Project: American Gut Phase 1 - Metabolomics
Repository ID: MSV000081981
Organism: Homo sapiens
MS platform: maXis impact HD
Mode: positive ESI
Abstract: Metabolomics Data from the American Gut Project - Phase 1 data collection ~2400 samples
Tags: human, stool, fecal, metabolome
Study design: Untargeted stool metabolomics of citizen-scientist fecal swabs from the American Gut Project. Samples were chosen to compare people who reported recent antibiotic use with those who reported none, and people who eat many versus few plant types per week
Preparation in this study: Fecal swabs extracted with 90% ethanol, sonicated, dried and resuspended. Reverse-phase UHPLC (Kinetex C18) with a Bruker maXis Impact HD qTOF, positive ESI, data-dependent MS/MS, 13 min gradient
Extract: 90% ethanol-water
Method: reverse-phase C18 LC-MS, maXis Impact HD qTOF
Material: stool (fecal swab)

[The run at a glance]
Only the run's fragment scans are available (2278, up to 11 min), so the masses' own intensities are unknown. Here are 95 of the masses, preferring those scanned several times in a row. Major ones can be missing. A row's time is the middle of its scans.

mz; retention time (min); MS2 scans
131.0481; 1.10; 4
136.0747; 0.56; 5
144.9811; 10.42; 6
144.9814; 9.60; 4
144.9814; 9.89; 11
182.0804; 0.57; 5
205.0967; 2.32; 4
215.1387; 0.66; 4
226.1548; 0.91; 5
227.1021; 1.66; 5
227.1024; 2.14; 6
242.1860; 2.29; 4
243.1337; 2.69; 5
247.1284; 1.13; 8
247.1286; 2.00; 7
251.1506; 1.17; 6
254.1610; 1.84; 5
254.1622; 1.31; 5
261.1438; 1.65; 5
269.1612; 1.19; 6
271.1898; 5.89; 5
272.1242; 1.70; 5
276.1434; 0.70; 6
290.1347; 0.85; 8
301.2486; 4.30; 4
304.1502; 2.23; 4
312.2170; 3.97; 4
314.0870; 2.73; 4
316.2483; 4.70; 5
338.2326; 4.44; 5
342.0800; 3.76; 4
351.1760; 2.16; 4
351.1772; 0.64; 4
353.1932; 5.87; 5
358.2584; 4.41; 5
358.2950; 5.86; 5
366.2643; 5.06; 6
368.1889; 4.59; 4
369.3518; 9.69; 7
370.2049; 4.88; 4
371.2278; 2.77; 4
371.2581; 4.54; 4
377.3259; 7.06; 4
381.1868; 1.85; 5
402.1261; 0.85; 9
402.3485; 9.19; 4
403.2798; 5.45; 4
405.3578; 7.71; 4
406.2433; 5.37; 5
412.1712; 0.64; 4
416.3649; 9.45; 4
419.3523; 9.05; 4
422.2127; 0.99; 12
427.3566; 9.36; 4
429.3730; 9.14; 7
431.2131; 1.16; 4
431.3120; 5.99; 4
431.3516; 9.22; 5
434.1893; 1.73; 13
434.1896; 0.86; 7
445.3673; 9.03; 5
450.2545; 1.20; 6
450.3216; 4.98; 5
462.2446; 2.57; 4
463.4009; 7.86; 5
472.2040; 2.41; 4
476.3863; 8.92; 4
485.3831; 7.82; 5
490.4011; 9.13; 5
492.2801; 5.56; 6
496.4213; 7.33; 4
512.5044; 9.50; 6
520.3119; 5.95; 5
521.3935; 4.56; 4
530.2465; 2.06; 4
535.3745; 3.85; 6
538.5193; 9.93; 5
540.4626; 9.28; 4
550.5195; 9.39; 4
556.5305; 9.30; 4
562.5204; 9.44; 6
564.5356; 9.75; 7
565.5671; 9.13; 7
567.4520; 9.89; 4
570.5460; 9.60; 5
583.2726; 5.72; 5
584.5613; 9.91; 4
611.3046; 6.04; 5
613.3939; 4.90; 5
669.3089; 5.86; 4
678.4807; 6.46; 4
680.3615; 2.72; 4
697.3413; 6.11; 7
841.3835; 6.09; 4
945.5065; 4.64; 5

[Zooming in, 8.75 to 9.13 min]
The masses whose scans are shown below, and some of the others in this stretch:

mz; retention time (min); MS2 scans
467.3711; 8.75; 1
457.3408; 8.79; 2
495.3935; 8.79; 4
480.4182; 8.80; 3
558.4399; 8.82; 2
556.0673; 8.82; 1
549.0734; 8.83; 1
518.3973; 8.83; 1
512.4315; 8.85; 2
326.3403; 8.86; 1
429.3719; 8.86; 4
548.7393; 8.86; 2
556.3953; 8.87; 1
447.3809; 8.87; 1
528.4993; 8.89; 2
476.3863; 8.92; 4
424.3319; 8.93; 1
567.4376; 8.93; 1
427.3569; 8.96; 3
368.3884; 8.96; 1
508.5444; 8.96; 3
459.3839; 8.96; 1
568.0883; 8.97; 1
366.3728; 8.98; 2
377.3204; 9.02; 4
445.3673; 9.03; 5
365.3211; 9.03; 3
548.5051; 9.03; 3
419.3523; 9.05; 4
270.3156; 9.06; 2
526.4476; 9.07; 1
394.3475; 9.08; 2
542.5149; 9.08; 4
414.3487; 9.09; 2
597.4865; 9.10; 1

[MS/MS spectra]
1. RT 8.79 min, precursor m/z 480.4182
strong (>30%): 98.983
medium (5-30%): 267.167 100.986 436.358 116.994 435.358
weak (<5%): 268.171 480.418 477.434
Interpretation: C26H59NO4P+; most likely C26H55O4P as [M+NH4]+. No structure assigned. (p = 0.78). Class: Organic phosphoric acids and derivatives.
Fragment ions:
98.983 = H4O4P+
435.358 = C24H52O4P+
480.418 = C26H59NO4P+ (precursor)

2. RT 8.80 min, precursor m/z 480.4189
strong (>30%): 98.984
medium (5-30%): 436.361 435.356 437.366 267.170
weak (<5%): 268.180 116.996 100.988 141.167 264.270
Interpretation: C26H59NO4P+; most likely C26H55O4P as [M+NH4]+. No structure assigned. (p = 0.77). Class: Organic phosphoric acids and derivatives.
Fragment ions:
98.984 = H4O4P+
267.170 = C12H28O4P+
435.356 = C24H52O4P+

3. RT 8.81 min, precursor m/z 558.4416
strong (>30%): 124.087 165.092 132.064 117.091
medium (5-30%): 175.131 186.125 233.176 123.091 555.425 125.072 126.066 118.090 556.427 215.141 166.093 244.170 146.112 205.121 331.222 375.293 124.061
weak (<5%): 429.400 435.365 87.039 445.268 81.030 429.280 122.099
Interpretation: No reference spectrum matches. No formula scored well. Low-mass fragments fit 123.091 C7H11N2+, 117.091 C6H13O2+.

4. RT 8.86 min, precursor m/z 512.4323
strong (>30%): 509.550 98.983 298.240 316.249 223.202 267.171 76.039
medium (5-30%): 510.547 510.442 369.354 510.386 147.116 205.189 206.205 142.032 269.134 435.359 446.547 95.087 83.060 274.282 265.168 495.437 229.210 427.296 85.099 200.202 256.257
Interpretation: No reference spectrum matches. No formula scored well. Low-mass fragments fit 147.116 C11H15+, 83.060 C4H7N2+, 76.039 C2H6NO2+.

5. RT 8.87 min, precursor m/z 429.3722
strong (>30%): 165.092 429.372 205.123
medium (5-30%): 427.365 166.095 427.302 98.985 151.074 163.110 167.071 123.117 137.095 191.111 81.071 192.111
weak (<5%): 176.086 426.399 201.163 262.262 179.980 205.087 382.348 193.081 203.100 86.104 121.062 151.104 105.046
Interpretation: Composition C29H49O2+; not identified further.

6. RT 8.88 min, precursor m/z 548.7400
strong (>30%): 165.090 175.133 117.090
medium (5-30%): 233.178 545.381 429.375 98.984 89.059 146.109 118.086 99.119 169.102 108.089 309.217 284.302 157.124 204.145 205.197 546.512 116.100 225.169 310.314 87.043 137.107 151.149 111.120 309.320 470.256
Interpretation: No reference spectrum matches. No formula scored well. Low-mass fragments fit 137.107 C8H13N2+, 118.086 C5H12NO2+, 89.059 C4H9O2+, 87.043 C4H7O2+.

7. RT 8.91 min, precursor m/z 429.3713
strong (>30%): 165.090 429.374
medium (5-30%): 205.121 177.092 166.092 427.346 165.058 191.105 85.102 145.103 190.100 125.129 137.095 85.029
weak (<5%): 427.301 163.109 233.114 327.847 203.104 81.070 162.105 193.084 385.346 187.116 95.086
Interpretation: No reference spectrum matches. Candidate ion formulas, none certain: C29H49O2+ 0.47. Low-mass fragments fit 85.102 C6H13+.

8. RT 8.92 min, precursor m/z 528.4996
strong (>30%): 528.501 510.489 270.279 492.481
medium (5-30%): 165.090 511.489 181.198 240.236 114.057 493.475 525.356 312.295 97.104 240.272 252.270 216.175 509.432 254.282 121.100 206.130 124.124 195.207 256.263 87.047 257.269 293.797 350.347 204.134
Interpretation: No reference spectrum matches. No formula scored well. Mass differences fit H2O to 510.489. Low-mass fragments fit 121.100 C9H13+.

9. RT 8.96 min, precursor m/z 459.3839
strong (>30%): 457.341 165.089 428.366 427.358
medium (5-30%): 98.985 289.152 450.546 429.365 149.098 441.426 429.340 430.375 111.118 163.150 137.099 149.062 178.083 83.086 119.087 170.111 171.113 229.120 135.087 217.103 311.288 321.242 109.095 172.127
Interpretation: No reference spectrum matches. No formula scored well. Mass differences fit CH4O to 427.358. Low-mass fragments fit 83.086 C6H11+.

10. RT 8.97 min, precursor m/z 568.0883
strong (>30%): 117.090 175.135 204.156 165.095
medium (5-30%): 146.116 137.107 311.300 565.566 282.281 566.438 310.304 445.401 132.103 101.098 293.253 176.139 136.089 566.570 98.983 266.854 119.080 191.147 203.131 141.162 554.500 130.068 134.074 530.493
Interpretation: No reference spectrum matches. No formula scored well. Low-mass fragments fit 137.107 C8H13N2+, 119.080 C4H11N2O2+.

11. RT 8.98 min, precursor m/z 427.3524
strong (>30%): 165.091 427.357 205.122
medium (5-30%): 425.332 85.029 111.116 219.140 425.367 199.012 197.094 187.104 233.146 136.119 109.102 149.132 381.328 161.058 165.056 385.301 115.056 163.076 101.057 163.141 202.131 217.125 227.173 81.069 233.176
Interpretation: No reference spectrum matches. No formula scored well. Low-mass fragments fit 165.091 C10H13O2+, 149.132 C11H17+, 111.116 C8H15+, 85.029 C4H5O2+, 81.069 C6H9+.

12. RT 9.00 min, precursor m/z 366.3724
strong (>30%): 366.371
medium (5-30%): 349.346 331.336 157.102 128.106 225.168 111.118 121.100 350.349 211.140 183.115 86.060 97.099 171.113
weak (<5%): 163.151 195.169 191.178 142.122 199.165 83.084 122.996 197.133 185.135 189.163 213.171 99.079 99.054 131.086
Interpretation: Likely the lipid FA 24:1 amide (C24H47NO, [M+H]+).

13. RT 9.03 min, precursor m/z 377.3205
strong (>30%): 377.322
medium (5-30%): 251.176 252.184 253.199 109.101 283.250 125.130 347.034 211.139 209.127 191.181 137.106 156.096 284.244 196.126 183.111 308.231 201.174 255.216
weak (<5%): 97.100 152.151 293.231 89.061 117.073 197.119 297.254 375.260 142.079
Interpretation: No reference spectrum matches. No formula scored well. Low-mass fragments fit 137.106 C8H13N2+, 109.101 C8H13+.

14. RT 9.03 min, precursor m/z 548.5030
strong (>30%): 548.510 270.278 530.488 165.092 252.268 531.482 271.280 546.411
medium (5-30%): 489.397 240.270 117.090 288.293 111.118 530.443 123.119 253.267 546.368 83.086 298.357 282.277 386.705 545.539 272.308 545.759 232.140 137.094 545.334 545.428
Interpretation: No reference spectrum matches. No formula scored well. Mass differences fit H2O to 530.488. Low-mass fragments fit 83.086 C6H11+.

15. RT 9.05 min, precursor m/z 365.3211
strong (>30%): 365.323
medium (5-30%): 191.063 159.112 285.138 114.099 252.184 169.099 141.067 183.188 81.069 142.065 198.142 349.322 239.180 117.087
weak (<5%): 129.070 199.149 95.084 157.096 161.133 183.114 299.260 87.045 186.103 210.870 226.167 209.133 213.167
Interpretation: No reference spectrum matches. No formula scored well. Low-mass fragments fit 142.065 C10H8N+, 81.069 C6H9+.

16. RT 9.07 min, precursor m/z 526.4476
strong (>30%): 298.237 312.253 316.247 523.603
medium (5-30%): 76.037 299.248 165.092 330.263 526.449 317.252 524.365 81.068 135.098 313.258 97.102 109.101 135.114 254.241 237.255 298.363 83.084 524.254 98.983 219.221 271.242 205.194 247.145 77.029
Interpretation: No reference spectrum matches. Candidate ion formulas, none certain: C31H60NO5+ 0.34. Low-mass fragments fit 109.101 C8H13+.

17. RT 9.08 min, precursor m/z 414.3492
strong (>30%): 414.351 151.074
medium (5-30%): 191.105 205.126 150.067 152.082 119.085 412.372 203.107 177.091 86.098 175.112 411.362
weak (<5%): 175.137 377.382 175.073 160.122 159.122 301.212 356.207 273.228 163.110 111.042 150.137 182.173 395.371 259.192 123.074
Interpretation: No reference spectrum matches. Candidate ion formulas, none certain: C24H49NO2P+ 0.23. Low-mass fragments fit 119.085 C9H11+.

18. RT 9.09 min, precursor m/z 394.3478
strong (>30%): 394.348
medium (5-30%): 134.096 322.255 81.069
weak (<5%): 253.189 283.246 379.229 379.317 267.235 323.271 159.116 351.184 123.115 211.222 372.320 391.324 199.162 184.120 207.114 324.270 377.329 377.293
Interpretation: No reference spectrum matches. No formula scored well. Low-mass fragments fit 159.116 C12H15+, 134.096 C9H12N+, 81.069 C6H9+.

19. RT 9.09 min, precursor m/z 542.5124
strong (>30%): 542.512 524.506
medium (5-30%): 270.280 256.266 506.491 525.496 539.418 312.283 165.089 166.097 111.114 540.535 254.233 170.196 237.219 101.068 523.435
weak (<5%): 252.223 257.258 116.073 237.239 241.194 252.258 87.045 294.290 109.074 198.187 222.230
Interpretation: Composition C33H68NO4+; not identified further. This scan alone may not settle the call.

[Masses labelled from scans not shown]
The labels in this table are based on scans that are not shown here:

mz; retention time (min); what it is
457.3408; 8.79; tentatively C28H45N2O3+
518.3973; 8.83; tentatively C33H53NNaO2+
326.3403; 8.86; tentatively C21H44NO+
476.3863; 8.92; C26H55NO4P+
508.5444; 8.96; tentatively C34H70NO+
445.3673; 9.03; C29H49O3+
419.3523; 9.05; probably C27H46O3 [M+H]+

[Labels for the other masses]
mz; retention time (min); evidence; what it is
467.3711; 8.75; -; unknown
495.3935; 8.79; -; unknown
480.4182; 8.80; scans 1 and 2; probably C26H55O4P [M+NH4]+
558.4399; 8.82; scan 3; unknown
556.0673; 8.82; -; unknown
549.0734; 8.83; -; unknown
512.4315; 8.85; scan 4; unknown
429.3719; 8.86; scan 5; probably C29H49O2+
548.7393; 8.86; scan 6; unknown
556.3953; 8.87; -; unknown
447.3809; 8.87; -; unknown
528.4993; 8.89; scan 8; unknown
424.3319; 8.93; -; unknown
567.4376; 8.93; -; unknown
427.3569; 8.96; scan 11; unknown
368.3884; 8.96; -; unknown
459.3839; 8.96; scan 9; unknown
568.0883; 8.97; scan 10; unknown
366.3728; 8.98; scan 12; likely FA 24:1 amide, C24H47NO [M+H]+, usually a lab contaminant
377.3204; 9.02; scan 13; unknown
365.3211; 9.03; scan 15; unknown
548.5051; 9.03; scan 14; unknown
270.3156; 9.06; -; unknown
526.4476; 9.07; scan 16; unknown
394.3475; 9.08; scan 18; unknown
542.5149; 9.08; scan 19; probably C33H68NO4+
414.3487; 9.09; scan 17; unknown
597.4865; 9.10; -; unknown